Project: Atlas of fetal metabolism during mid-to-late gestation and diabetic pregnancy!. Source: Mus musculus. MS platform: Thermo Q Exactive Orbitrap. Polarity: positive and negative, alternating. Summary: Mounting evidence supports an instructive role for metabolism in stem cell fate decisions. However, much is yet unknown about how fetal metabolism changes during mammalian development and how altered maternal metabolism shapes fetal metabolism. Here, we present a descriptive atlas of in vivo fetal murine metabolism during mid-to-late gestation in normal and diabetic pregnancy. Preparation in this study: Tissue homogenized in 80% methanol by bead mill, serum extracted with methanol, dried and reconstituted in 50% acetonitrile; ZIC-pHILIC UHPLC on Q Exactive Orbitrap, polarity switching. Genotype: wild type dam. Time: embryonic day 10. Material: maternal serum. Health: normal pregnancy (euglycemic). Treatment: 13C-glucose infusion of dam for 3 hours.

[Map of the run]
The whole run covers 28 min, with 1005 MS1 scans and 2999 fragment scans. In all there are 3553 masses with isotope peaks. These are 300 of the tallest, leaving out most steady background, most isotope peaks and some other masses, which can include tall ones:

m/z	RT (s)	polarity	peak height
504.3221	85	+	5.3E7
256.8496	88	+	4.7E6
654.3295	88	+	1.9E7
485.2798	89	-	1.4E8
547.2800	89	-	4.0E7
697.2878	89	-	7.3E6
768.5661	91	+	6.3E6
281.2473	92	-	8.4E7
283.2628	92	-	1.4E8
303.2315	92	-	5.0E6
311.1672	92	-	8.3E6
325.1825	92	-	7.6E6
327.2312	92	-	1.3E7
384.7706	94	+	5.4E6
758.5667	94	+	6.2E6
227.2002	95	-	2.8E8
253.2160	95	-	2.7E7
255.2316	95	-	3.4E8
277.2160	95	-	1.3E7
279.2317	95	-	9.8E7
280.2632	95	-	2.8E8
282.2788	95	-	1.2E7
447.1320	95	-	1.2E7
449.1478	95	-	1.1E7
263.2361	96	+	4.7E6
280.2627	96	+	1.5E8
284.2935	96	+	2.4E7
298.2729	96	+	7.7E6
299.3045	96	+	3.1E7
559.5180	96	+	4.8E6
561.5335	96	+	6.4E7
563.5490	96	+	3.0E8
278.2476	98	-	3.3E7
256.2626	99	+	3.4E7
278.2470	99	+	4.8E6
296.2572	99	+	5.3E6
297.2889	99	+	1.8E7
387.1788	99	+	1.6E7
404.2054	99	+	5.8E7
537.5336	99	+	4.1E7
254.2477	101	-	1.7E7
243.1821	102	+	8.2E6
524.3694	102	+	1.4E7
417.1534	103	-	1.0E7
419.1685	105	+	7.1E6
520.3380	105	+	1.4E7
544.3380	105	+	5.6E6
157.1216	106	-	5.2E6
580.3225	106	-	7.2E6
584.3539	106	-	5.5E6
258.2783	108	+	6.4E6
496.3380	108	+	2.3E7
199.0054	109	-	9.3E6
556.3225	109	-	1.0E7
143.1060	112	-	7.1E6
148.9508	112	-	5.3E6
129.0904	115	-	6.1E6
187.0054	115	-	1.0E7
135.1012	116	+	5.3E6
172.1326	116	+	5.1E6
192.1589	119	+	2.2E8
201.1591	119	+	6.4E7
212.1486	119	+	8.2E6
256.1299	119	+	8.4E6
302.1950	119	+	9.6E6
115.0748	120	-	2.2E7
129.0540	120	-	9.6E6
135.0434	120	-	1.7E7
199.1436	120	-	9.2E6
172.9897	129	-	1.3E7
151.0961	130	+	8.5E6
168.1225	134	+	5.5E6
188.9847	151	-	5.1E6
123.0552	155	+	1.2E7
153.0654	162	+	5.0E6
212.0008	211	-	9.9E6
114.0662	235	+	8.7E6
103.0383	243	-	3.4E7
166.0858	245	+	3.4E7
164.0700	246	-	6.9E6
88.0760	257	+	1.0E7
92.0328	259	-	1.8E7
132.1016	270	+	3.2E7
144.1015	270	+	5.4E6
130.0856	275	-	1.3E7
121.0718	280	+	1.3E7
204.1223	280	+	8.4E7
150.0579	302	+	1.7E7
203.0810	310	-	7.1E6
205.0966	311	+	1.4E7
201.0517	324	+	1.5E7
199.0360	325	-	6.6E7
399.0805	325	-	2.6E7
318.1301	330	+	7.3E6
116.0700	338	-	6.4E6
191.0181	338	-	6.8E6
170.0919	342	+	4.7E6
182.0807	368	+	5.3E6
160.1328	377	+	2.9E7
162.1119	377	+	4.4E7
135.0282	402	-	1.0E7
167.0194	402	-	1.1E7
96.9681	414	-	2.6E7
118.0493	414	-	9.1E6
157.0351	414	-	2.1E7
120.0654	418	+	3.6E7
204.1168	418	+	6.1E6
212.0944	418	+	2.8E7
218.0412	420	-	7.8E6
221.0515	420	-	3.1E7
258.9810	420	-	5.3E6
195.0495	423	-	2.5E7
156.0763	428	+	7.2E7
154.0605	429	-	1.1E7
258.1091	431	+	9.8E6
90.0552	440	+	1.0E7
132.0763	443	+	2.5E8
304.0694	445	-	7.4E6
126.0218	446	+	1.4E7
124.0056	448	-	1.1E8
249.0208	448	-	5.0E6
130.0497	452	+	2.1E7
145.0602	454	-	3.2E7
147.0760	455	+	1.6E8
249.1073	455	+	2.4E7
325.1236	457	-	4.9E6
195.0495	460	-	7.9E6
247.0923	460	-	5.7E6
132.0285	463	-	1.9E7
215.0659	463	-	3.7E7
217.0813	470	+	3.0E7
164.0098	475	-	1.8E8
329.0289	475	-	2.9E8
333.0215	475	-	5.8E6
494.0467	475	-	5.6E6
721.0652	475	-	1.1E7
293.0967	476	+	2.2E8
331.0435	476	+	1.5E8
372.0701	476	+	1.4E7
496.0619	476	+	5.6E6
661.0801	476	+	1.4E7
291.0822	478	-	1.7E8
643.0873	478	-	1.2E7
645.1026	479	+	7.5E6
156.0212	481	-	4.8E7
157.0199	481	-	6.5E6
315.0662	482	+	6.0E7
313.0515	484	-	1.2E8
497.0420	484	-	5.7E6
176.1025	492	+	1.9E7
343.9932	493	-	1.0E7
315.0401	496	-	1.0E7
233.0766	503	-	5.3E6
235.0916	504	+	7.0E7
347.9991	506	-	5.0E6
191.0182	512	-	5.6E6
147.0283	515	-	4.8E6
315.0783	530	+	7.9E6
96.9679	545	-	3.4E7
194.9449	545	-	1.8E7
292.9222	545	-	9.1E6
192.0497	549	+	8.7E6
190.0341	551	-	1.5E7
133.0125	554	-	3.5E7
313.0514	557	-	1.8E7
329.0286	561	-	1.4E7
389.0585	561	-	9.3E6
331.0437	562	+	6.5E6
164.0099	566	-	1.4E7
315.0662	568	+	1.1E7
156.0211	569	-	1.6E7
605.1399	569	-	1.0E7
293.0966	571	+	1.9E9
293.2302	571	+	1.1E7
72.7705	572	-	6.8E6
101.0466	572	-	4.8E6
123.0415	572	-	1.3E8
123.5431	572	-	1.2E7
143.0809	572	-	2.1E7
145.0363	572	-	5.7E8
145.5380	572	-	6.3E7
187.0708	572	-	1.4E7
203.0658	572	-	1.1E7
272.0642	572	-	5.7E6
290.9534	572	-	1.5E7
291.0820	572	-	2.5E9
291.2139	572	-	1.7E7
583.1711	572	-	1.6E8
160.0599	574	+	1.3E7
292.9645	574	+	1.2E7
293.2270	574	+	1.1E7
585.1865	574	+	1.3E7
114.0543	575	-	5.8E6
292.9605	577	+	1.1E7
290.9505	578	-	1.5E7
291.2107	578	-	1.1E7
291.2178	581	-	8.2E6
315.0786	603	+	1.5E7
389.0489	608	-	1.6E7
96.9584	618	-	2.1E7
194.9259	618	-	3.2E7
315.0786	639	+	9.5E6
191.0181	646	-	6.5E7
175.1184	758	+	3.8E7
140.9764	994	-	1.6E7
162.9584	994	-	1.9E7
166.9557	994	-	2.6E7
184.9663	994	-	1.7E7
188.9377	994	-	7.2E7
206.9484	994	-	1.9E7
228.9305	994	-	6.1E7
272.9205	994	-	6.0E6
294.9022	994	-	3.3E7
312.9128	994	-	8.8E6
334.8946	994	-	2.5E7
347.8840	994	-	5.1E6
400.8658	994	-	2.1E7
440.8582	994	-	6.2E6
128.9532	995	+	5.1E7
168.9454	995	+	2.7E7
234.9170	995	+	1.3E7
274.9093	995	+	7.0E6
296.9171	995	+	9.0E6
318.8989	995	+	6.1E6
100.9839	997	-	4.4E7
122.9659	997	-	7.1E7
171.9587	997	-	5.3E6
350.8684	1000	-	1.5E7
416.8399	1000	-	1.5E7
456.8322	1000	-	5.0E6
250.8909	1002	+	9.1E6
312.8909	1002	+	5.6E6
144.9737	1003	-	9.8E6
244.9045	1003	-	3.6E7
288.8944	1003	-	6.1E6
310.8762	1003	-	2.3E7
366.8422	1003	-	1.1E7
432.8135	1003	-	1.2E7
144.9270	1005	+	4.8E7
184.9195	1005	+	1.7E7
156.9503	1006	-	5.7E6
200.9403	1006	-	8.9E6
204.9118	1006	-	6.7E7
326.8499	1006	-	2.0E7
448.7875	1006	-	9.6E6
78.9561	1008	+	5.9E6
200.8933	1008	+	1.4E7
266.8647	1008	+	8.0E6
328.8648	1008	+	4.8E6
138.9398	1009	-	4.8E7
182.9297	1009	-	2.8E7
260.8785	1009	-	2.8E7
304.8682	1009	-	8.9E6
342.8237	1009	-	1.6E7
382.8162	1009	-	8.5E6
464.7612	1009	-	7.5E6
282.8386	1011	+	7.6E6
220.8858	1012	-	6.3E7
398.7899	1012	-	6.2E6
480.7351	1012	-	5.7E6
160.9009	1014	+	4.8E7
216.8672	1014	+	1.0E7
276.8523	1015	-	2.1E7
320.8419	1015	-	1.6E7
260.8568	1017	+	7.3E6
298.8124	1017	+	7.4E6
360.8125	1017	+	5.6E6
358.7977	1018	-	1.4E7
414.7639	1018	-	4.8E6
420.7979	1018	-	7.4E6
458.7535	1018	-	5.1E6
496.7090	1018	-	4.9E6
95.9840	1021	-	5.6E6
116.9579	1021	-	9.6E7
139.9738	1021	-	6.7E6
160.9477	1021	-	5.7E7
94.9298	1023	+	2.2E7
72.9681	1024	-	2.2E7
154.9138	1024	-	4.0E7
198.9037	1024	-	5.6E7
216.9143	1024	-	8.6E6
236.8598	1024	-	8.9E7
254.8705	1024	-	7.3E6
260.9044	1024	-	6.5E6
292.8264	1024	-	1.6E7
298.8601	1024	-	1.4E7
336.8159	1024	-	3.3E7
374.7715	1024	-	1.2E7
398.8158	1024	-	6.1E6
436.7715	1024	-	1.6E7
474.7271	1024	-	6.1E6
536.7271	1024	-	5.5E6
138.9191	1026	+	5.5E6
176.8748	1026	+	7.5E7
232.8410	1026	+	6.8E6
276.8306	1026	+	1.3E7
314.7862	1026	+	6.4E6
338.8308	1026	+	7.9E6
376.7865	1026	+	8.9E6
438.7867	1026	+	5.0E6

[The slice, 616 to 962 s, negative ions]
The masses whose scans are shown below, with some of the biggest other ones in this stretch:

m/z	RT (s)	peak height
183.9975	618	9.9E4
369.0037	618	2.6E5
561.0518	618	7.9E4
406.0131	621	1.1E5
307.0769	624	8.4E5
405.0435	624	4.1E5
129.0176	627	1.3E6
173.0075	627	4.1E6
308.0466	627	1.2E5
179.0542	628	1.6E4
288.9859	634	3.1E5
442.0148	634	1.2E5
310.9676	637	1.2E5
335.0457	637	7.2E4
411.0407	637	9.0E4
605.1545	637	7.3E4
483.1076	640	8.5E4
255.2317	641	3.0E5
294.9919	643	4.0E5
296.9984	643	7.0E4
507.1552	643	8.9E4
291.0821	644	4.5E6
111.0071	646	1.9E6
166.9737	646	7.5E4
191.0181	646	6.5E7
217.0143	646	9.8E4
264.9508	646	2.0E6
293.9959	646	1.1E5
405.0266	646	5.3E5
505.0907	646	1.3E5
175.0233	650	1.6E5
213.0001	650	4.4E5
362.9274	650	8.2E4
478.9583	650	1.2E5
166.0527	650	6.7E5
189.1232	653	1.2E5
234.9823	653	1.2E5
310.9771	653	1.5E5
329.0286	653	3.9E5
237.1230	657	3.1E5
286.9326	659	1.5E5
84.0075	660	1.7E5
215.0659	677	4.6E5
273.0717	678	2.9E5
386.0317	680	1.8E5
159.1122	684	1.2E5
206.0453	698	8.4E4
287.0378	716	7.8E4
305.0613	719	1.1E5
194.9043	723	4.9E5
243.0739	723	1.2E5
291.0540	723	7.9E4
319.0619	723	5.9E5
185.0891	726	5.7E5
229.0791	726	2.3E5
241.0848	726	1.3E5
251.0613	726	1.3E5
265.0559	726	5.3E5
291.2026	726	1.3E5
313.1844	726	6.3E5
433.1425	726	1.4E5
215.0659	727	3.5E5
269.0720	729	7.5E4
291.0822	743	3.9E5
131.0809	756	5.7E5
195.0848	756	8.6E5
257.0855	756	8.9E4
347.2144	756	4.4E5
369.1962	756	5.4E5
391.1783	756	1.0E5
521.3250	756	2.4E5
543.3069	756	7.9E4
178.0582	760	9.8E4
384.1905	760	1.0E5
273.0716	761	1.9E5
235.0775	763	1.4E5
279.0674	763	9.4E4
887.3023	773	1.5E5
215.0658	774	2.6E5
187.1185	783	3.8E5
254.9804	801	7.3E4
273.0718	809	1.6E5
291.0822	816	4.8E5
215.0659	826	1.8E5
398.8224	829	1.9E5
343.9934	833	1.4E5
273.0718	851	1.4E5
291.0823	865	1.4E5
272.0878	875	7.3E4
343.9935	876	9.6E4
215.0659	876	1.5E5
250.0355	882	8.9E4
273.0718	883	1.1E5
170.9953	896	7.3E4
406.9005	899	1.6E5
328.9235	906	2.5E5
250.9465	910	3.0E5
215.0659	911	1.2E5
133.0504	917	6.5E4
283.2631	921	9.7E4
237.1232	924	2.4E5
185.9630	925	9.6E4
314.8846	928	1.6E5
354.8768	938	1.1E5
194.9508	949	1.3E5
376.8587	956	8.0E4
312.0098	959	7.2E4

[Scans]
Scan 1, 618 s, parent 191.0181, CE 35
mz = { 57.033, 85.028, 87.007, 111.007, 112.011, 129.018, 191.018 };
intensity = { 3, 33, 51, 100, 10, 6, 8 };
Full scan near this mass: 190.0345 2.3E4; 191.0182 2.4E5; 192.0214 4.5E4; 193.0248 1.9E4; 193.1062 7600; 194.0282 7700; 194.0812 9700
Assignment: Composition C6H7O7-; not identified further. A better scan would help confirm this. Much of the strong signal is not assigned to this ion.

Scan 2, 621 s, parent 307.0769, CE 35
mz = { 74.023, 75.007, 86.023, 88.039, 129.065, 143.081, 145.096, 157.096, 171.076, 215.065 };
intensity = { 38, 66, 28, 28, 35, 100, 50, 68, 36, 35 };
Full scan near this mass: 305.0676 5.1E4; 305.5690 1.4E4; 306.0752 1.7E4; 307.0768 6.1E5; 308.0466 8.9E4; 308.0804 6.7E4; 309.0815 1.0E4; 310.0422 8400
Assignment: Ion C10H15N2O9-, likely [M-H]- of C10H16N2O9; structure open.

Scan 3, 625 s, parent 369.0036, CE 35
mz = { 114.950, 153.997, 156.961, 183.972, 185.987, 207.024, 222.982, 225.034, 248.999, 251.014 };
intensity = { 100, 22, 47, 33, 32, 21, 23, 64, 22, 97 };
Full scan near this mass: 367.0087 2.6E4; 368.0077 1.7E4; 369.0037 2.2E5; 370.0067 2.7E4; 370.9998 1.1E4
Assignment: Likely inorganic or metal-containing ion. Confidence 0.80.

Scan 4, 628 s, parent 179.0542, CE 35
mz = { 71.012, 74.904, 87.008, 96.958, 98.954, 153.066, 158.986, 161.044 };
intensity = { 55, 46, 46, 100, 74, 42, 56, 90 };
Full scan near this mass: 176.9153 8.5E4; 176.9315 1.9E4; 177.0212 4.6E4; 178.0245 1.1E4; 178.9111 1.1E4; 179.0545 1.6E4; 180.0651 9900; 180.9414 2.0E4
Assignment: Composition C6H11O6-; not identified further. A better scan would help confirm this. Much of the strong signal is not assigned to this ion.

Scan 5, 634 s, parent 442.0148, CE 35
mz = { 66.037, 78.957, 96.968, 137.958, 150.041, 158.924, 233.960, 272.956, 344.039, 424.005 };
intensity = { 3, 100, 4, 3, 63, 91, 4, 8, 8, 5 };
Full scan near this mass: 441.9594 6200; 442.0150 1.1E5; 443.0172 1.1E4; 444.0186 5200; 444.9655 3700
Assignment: [M-H]- of C10H15N5O11P2, probably Guanosine diphosphate, Nc1nc(=O)c2ncn(C3OC(COP(=O)(O)OP(=O)(O)O)C(O)C3O)c2[nH]1. Much of the strong signal is not assigned to this ion.

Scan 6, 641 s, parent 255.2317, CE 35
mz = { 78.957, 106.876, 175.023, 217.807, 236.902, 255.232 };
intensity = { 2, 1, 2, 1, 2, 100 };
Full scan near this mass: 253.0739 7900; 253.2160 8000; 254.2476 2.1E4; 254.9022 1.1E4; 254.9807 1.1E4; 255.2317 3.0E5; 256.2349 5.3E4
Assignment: Best ion formula, uncertain: C16H31O2-.

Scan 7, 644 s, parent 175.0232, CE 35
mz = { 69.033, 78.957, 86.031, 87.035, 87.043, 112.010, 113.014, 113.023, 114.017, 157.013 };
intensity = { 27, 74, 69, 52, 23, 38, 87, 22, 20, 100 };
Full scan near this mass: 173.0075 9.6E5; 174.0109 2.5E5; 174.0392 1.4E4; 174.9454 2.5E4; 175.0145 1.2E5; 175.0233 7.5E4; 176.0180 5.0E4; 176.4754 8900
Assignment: Best ion formula, uncertain: C6H7O6-. This spectrum alone may not be enough to confirm it. Much of the strong signal is not assigned to this ion. The spectrum may be mixed.

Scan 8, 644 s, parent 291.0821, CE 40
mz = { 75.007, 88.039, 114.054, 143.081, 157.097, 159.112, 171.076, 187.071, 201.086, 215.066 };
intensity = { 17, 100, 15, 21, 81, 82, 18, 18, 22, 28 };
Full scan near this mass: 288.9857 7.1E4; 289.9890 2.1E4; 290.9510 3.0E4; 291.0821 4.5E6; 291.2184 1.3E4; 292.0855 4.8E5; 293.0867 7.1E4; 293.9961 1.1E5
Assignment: Composition C10H15N2O8-; not identified further.

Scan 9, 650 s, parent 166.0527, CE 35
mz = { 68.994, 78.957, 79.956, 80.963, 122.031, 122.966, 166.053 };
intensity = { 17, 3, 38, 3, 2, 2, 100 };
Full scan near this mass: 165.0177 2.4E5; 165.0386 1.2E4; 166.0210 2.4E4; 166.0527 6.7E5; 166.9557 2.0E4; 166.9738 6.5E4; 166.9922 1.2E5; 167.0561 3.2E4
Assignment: Best ion formula, uncertain: C7H9N3P-. Possibly formed in the source.

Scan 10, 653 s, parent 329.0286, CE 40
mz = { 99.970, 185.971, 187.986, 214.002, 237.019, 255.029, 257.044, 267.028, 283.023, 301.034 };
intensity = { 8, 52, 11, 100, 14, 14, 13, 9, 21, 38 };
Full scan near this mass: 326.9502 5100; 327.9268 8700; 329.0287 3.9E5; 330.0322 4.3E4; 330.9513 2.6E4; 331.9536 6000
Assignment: Best ion formula, uncertain: C16H9O8-. This spectrum alone may not be enough to confirm it. Much of the strong signal is not assigned to this ion.

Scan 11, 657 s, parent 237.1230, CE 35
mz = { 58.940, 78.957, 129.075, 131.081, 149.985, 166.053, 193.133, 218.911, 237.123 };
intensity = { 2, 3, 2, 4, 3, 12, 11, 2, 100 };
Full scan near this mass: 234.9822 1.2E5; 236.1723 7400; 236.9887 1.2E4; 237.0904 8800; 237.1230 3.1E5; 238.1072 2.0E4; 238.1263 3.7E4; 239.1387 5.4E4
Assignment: Best ion formula, uncertain: C12H17N2O3-. A better scan would help confirm this.

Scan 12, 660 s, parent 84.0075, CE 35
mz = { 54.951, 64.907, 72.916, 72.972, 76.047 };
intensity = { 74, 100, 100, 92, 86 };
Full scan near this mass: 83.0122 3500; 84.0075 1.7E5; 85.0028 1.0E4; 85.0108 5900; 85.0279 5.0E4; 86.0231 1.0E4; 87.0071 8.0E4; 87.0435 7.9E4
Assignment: Likely inorganic or metal-containing ion. Confidence 0.65.

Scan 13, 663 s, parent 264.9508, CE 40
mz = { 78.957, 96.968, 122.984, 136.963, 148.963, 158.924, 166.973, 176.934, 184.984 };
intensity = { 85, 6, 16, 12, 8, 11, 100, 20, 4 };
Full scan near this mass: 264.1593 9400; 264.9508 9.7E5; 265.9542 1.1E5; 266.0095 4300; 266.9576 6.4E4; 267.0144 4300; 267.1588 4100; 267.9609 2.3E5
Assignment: [M-H]- of C3H8O10P2; best candidate, uncertain: 2,3-Bisphosphoglyceric acid, O=C(O)C(COP(=O)(O)O)OP(=O)(O)O. Much of the strong signal is not assigned to this ion.

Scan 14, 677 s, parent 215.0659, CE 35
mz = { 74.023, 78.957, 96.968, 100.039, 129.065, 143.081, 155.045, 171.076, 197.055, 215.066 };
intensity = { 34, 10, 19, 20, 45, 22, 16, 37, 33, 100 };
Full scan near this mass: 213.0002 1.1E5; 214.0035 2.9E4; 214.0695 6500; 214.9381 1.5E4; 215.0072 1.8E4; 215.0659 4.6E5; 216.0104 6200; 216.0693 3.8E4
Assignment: Precursor loses H2O to 197.055, CO2 to 171.076, C2H4O2 to 155.045, C3H2O3 to 129.065.

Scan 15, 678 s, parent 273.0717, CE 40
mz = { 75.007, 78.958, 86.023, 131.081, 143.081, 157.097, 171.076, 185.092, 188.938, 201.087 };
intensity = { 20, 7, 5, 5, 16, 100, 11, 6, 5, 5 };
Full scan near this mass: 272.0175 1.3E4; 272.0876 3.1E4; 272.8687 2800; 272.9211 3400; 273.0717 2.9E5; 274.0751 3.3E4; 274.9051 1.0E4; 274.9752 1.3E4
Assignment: Composition C10H13N2O7-; not identified further. Another ion of the same compound would help confirm this. Much of the strong signal is not assigned to this ion.

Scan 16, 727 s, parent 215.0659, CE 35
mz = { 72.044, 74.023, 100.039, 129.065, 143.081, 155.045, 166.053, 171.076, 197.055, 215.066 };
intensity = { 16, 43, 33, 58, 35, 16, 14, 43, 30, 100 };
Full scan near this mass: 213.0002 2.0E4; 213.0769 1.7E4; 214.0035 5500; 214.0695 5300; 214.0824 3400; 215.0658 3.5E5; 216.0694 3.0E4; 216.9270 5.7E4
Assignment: Precursor loses H2O to 197.055, CO2 to 171.076, C2H4O2 to 155.045, C3H2O3 to 129.065.

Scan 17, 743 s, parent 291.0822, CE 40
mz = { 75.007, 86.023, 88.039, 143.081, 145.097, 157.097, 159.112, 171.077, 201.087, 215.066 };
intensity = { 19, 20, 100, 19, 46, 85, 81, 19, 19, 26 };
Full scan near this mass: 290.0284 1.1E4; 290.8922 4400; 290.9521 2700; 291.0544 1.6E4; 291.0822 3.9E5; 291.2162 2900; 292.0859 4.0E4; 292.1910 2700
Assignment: Composition C10H15N2O8-; not identified further.

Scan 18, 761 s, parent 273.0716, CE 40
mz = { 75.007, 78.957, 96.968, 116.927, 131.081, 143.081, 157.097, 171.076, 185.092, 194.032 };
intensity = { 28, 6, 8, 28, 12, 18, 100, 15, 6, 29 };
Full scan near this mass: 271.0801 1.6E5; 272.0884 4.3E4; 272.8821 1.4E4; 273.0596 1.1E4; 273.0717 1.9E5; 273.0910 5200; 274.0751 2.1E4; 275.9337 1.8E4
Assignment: Best ion formula, uncertain: C10H13N2O7-. Another ion of the same compound would help confirm this.

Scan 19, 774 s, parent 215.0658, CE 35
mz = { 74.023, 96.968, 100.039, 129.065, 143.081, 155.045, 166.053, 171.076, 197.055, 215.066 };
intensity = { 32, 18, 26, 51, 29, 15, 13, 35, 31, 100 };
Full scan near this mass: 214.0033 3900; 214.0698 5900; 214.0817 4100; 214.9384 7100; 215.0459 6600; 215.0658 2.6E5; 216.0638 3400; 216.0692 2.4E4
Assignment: Precursor loses H2O to 197.055, CO2 to 171.076, C2H4O2 to 155.045.

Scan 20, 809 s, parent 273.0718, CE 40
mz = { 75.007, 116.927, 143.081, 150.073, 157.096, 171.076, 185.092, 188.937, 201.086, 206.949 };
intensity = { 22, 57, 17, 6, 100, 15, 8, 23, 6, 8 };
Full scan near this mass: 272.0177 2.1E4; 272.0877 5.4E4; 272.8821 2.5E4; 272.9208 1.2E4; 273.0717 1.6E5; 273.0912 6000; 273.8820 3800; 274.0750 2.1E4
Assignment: Composition C10H13N2O7-; not identified further. Another ion of the same compound would help confirm this. Much of the strong signal is not assigned to this ion.

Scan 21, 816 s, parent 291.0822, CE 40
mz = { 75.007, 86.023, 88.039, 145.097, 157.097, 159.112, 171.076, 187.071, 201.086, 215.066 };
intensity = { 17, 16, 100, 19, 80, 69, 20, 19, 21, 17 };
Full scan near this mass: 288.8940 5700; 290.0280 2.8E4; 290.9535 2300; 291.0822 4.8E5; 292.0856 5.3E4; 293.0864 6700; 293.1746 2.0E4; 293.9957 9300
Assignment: C10H16N2O8, seen as [M-H]-; assigned to EDTA, O=C(O)CN(CCN(CC(=O)O)CC(=O)O)CC(=O)O.

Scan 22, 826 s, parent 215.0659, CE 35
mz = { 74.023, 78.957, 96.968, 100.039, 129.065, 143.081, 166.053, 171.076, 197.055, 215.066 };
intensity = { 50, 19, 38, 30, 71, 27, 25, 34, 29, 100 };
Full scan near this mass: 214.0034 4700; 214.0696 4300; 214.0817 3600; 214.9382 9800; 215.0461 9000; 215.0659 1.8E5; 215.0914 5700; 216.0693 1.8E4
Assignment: Precursor loses H2O to 197.055, CO2 to 171.076, C3H2O3 to 129.065.

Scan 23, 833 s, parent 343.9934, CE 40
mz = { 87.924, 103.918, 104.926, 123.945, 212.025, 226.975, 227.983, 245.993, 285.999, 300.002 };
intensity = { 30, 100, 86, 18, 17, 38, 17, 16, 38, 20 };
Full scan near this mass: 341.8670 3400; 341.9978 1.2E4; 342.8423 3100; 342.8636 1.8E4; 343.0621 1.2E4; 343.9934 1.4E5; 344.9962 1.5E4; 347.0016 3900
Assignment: Likely inorganic or metal-containing ion. Confidence 0.80.

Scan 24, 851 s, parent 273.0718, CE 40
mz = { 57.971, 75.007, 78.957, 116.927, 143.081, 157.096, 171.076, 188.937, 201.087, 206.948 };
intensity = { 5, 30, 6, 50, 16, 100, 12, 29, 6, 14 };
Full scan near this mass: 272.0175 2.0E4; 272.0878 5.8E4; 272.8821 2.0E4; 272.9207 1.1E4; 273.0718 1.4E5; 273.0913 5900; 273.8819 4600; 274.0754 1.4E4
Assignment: Composition C10H13N2O7-; not identified further. Another ion of the same compound would help confirm this. Much of the strong signal is not assigned to this ion.

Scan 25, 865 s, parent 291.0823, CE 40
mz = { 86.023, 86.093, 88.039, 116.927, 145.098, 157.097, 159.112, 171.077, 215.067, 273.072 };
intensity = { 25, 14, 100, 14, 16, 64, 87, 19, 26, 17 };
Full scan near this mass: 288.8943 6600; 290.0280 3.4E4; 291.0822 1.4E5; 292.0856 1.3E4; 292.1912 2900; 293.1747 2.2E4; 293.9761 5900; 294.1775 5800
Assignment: Composition C10H15N2O8-; not identified further.

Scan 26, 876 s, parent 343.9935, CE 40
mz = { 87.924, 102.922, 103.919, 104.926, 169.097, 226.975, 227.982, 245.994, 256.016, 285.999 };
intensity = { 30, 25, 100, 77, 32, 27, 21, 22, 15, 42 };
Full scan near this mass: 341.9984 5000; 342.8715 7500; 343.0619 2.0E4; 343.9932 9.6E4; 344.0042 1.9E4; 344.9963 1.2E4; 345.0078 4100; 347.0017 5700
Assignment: Likely inorganic or metal-containing ion. Confidence 0.80.

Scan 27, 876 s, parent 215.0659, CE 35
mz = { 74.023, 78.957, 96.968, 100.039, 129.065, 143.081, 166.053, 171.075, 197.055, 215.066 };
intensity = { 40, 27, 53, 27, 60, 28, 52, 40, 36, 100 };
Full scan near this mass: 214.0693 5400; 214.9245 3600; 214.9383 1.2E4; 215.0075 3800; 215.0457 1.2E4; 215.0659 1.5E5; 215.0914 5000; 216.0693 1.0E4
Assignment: Precursor loses H2O to 197.055.

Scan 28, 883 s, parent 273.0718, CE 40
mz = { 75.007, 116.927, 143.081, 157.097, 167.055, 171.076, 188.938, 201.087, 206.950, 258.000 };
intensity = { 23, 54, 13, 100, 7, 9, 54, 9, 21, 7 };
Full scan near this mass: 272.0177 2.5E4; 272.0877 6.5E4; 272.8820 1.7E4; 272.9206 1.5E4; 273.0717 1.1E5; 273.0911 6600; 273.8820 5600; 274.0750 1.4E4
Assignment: Composition C10H13N2O7-; not identified further. Another ion of the same compound would help confirm this.

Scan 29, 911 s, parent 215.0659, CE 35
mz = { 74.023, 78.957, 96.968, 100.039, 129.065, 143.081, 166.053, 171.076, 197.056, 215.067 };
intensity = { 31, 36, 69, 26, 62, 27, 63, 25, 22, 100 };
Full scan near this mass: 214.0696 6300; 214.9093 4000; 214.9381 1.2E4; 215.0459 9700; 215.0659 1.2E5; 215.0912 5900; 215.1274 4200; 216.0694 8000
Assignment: Precursor loses H2O to 197.056, C3H2O3 to 129.065.

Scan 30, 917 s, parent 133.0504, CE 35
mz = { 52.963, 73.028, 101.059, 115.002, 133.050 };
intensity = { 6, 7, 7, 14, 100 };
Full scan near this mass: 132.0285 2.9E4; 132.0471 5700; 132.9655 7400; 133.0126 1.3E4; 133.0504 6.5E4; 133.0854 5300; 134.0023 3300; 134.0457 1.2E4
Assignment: Best ion formula, uncertain: C5H9O4-.

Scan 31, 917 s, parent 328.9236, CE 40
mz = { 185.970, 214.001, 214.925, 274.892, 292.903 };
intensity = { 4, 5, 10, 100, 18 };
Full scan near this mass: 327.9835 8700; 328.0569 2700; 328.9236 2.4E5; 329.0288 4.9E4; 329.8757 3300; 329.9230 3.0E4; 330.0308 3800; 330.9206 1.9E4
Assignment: Likely inorganic or metal-containing ion. Confidence 0.80.

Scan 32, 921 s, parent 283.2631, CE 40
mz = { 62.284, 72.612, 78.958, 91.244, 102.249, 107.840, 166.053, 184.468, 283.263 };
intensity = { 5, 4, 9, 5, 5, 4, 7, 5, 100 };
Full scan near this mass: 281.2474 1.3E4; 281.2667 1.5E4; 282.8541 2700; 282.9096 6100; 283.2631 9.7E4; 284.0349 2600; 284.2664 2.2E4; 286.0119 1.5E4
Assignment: Best ion formula, uncertain: C18H35O2-.

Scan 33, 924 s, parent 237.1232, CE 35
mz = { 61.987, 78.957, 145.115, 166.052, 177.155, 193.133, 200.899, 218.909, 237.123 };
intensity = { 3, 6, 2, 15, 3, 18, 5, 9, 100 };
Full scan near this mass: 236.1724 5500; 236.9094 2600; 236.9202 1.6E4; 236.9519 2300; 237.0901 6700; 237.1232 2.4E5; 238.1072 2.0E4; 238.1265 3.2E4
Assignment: Best ion formula, uncertain: C12H17N2O3-. A better scan would help confirm this.

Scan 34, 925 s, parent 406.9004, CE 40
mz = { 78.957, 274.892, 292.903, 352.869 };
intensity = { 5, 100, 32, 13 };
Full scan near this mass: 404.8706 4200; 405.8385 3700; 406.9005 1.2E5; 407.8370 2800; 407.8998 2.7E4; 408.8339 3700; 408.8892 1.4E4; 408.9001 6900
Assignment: Likely inorganic or metal-containing ion. Confidence 0.80.

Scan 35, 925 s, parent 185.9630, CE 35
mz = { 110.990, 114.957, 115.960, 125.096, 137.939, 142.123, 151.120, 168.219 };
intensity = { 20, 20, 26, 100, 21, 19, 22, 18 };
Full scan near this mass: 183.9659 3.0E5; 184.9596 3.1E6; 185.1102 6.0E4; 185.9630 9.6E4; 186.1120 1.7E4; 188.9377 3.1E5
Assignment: Likely inorganic or metal-containing ion. A better scan would help confirm this. Confidence 0.78.

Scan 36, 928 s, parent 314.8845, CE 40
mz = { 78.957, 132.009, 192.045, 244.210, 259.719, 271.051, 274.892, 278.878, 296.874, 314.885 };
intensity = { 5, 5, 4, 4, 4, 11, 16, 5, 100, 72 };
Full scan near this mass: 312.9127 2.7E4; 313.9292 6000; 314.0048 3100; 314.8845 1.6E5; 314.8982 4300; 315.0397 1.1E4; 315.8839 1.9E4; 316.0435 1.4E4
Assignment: Likely inorganic or metal-containing ion. A better scan would help confirm this. Confidence 0.78.

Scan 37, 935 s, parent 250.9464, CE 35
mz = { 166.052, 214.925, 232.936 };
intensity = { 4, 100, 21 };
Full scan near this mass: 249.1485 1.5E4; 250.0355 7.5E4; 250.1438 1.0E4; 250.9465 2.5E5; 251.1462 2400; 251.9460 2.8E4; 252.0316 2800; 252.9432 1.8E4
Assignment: Likely inorganic or metal-containing ion. Confidence 0.80.

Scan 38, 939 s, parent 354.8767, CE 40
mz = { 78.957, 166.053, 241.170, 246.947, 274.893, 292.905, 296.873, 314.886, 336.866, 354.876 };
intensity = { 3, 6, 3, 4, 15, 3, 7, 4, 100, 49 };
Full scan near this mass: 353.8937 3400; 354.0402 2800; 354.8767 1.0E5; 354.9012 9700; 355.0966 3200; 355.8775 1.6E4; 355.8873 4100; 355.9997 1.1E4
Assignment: Likely inorganic or metal-containing ion. Confidence 0.80.

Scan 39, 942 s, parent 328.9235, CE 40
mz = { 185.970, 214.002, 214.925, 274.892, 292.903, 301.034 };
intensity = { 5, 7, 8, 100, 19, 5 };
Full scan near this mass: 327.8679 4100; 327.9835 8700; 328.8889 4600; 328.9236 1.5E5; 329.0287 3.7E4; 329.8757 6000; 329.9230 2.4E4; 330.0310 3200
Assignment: Likely inorganic or metal-containing ion. Confidence 0.80.

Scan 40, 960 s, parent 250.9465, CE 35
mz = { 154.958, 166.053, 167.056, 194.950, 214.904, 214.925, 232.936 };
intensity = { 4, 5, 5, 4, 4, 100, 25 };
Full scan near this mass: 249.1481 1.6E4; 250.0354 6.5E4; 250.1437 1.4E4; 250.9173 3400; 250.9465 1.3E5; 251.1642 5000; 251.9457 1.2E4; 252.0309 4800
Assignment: Likely inorganic or metal-containing ion. Confidence 0.80.

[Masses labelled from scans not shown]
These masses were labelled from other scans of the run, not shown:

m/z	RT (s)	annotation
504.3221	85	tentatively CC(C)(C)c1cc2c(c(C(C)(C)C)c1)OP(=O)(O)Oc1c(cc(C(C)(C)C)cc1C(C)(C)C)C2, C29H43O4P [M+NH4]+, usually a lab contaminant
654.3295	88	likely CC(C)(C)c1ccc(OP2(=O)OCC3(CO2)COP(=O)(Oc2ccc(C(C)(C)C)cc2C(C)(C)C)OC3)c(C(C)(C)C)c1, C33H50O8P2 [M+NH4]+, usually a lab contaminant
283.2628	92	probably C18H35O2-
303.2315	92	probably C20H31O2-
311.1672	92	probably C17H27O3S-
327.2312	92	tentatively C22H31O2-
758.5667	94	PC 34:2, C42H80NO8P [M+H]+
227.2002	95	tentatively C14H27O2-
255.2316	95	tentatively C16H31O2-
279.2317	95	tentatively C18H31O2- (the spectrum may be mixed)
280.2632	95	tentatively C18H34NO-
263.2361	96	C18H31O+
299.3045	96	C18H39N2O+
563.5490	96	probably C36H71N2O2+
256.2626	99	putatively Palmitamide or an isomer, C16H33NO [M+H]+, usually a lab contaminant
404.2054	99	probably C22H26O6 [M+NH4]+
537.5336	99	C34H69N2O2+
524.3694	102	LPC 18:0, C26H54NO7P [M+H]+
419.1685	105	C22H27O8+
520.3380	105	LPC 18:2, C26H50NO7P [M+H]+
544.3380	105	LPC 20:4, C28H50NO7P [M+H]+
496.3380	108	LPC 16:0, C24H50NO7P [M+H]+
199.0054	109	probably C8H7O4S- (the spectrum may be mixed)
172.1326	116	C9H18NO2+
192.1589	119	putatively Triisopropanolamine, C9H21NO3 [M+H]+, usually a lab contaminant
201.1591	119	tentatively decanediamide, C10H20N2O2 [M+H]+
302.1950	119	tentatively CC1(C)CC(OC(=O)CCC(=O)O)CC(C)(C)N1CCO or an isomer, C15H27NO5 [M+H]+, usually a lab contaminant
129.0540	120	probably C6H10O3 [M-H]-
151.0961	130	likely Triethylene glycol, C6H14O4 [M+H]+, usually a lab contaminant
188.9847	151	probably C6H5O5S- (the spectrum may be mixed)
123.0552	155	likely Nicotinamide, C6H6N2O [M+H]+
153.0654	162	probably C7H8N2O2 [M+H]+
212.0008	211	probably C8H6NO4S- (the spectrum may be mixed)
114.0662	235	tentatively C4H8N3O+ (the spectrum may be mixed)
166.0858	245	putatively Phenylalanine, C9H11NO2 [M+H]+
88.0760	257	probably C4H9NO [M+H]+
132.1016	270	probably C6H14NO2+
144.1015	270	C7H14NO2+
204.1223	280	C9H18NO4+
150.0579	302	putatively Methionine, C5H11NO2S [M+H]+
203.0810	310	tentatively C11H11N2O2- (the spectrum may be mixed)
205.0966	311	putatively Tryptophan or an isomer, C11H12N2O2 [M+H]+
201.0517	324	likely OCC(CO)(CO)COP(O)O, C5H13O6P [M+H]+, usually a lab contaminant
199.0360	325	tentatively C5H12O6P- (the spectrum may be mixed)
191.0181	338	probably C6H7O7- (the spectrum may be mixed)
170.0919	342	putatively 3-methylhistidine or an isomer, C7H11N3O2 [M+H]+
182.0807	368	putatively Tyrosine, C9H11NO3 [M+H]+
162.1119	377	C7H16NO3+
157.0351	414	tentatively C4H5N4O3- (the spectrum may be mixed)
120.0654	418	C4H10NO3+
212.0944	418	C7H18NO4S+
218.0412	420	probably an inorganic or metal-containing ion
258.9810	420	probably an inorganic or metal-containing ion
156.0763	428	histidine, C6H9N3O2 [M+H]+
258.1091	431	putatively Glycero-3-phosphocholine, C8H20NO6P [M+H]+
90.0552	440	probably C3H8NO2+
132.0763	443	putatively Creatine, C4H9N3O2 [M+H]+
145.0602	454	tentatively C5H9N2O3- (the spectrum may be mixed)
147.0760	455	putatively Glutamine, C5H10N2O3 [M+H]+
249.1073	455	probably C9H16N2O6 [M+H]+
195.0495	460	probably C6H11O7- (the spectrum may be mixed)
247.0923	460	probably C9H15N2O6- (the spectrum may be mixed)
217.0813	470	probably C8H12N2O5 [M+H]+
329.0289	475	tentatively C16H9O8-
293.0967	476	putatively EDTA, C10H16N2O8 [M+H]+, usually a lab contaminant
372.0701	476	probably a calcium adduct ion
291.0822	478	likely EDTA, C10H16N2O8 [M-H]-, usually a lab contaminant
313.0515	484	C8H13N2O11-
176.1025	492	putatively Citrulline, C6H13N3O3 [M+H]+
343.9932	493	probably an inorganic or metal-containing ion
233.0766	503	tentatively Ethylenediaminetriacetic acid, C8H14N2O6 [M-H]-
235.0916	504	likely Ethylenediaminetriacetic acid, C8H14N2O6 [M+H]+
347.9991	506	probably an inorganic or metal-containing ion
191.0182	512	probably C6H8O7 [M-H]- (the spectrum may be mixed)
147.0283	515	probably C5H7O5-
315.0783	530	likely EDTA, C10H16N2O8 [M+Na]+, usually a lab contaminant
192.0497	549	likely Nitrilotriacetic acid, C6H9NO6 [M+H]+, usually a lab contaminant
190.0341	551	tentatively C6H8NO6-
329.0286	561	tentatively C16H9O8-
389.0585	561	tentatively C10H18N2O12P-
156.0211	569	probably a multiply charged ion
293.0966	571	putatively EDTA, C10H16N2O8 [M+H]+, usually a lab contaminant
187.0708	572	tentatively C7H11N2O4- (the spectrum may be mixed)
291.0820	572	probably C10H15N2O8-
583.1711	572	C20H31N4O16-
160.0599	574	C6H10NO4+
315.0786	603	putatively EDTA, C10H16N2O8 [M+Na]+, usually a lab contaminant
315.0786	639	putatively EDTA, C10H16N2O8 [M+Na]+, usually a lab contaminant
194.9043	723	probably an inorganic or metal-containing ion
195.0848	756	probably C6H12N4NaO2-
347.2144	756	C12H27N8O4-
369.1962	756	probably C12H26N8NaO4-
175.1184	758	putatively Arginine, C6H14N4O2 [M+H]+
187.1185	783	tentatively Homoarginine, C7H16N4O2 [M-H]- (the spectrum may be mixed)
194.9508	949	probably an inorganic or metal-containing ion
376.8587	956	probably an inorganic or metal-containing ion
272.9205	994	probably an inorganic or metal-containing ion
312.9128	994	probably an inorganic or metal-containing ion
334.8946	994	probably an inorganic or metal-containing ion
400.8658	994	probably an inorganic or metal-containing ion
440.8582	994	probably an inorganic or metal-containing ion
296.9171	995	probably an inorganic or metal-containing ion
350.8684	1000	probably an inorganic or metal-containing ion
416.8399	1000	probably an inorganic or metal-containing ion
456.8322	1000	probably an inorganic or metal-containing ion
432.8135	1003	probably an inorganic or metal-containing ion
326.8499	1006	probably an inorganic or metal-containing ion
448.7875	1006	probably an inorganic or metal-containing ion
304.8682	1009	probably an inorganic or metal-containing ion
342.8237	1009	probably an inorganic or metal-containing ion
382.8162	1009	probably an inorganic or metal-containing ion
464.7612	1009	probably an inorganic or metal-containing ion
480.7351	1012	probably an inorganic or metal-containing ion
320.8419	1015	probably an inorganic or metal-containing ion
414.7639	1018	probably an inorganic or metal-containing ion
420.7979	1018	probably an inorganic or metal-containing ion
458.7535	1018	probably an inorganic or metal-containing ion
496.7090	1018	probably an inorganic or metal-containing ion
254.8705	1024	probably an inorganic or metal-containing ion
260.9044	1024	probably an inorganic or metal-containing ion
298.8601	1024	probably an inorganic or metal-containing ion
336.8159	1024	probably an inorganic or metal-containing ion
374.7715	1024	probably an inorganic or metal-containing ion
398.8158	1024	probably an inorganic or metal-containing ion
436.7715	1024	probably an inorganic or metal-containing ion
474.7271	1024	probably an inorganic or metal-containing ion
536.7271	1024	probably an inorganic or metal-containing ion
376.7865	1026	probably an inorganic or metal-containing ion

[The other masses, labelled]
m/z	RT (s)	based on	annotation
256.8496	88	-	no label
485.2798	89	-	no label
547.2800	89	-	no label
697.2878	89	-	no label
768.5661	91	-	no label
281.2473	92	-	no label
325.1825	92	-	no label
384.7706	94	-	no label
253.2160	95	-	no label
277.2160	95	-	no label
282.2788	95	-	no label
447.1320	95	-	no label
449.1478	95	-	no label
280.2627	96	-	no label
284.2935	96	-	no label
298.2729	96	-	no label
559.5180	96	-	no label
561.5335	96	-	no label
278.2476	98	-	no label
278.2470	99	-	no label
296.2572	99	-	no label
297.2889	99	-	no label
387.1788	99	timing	probably [M+H]+ of the molecule that gives 404.2054 (C22H26O6)
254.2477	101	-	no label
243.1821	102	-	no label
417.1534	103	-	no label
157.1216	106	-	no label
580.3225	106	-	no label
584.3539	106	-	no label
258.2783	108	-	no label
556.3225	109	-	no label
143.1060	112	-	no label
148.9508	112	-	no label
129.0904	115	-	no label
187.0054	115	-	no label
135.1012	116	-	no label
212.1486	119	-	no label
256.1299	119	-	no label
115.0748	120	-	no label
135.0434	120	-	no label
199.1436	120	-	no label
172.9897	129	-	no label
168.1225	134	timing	probably [M+NH4]+ of the molecule that gives 151.0961 (likely Triethylene glycol), usually a lab contaminant
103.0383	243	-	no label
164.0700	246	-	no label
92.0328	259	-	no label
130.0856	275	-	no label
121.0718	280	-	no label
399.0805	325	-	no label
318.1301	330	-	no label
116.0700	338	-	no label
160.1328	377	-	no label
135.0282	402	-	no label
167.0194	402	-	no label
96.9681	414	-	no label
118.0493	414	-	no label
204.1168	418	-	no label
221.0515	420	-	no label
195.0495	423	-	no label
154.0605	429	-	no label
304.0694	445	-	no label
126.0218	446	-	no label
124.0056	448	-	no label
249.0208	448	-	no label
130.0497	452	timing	probably [M+H-NH3]+ of the molecule that gives 147.0760 (putatively Glutamine)
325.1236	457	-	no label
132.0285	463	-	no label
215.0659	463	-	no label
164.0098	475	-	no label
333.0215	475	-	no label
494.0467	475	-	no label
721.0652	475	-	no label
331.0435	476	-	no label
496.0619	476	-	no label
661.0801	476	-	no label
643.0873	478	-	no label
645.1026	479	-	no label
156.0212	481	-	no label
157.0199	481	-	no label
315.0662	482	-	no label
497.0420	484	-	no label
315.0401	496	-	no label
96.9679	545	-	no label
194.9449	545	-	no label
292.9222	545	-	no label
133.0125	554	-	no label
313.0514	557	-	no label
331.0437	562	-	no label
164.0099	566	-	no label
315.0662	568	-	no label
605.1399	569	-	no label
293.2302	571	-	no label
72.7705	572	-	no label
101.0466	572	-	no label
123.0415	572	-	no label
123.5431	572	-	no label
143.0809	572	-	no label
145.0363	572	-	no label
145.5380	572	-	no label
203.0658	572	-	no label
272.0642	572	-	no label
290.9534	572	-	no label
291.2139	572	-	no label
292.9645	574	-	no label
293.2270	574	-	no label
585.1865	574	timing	probably [2M+H]+ of the molecule that gives 293.0966 (putatively EDTA), usually a lab contaminant
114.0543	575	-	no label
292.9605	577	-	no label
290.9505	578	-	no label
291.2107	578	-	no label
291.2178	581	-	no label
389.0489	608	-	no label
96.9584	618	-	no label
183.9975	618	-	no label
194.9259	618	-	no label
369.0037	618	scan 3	probably an inorganic or metal-containing ion
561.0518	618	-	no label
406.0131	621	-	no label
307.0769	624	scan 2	probably C10H16N2O9 [M-H]-
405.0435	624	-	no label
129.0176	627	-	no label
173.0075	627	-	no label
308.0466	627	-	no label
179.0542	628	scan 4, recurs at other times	probably C6H11O6- (the spectrum may be mixed) (perhaps background, or a peak's tail)
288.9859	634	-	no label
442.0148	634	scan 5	likely Guanosine diphosphate, C10H15N5O11P2 [M-H]- (the spectrum may be mixed)
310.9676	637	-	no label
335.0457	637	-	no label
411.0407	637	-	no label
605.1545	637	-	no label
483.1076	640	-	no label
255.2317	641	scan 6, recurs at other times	tentatively C16H31O2- (perhaps background, or a peak's tail)
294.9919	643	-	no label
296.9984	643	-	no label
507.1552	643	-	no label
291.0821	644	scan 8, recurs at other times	probably C10H15N2O8- (perhaps background, or a peak's tail)
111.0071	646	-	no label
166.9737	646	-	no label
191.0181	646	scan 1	probably C6H7O7- (the spectrum may be mixed)
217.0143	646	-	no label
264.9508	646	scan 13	tentatively 2,3-Bisphosphoglyceric acid, C3H8O10P2 [M-H]- (the spectrum may be mixed)
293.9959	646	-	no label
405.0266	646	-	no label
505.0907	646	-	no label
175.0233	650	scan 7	tentatively C6H7O6- (the spectrum may be mixed)
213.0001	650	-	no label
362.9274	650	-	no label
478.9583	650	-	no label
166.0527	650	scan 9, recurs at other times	tentatively C7H9N3P- (perhaps background, or a peak's tail)
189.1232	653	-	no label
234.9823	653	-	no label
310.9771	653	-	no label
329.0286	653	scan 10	tentatively C16H9O8- (the spectrum may be mixed)
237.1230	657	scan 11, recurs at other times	tentatively C12H17N2O3- (perhaps background, or a peak's tail)
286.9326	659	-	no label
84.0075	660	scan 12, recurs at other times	probably an inorganic or metal-containing ion (perhaps background, or a peak's tail)
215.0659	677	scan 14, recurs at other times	no label (perhaps background, or a peak's tail)
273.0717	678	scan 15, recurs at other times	probably C10H13N2O7- (the spectrum may be mixed) (perhaps background, or a peak's tail)
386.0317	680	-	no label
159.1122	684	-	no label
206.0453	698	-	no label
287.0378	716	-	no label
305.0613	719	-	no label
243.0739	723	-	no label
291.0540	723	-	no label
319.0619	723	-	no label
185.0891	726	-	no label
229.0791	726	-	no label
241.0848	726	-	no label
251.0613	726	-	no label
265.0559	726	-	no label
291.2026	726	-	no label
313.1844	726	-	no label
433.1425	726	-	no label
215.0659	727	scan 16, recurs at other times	no label (perhaps background, or a peak's tail)
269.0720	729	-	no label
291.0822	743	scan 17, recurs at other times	probably C10H15N2O8- (perhaps background, or a peak's tail)
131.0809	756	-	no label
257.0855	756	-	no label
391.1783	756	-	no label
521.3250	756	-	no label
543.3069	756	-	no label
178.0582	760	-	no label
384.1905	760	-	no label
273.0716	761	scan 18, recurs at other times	tentatively C10H13N2O7- (perhaps background, or a peak's tail)
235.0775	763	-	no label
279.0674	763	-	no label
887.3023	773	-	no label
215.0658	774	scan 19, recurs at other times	no label (perhaps background, or a peak's tail)
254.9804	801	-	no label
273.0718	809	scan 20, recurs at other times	probably C10H13N2O7- (the spectrum may be mixed) (perhaps background, or a peak's tail)
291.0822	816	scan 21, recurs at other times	likely EDTA, C10H16N2O8 [M-H]-, usually a lab contaminant (perhaps background, or a peak's tail)
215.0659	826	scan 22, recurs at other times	no label (perhaps background, or a peak's tail)
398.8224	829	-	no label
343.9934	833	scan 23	probably an inorganic or metal-containing ion
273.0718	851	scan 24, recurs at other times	probably C10H13N2O7- (the spectrum may be mixed) (perhaps background, or a peak's tail)
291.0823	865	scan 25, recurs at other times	probably C10H15N2O8- (perhaps background, or a peak's tail)
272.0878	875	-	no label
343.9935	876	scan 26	probably an inorganic or metal-containing ion
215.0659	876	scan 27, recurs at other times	no label (perhaps background, or a peak's tail)
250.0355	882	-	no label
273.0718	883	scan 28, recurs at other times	probably C10H13N2O7- (perhaps background, or a peak's tail)
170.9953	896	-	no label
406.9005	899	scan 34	probably an inorganic or metal-containing ion
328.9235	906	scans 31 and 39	probably an inorganic or metal-containing ion
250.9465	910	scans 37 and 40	probably an inorganic or metal-containing ion
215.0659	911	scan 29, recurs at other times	no label (perhaps background, or a peak's tail)
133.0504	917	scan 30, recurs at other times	tentatively C5H9O4- (perhaps background, or a peak's tail)
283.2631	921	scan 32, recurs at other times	tentatively C18H35O2- (perhaps background, or a peak's tail)
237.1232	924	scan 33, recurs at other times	tentatively C12H17N2O3- (perhaps background, or a peak's tail)
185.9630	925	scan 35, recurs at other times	probably an inorganic or metal-containing ion (perhaps background, or a peak's tail)
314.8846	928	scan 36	probably an inorganic or metal-containing ion
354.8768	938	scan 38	probably an inorganic or metal-containing ion
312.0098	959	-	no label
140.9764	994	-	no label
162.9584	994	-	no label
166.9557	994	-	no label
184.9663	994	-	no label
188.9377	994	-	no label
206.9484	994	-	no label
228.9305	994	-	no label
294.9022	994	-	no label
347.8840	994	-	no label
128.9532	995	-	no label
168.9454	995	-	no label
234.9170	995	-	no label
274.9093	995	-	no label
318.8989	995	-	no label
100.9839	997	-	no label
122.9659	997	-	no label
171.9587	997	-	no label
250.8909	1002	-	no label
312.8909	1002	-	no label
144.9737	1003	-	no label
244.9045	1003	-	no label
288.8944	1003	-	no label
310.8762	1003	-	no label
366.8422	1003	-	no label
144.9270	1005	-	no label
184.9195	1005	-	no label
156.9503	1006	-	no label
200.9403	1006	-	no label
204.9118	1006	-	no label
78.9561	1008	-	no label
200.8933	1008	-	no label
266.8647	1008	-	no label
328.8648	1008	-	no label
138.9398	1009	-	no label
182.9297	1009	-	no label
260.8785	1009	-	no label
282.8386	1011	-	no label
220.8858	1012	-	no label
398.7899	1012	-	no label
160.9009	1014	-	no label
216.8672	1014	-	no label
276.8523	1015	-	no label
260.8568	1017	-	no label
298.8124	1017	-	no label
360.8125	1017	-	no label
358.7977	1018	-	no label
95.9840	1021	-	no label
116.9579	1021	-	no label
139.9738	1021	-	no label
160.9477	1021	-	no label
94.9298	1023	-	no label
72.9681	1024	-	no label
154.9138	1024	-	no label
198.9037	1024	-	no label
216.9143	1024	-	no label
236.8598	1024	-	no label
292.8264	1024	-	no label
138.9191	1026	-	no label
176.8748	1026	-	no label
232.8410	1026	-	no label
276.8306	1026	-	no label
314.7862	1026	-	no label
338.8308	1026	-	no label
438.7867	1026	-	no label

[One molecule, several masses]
- At 99 s, 2 masses probably come from one molecule, C22H26O6: 404.2054 [M+NH4]+ and 387.1788 [M+H]+.
- At 130 s, 2 masses probably come from one molecule, likely Triethylene glycol (C6H14O4), usually a lab contaminant: 151.0961 [M+H]+ and 168.1225 [M+NH4]+.
- At 455 s, 2 masses probably come from one molecule, putatively Glutamine (C5H10N2O3): 147.0760 [M+H]+ and 130.0497 [M+H-NH3]+.
- At 571 s, 2 masses probably come from one molecule, putatively EDTA (C10H16N2O8), usually a lab contaminant: 293.0966 [M+H]+ and 585.1865 [2M+H]+.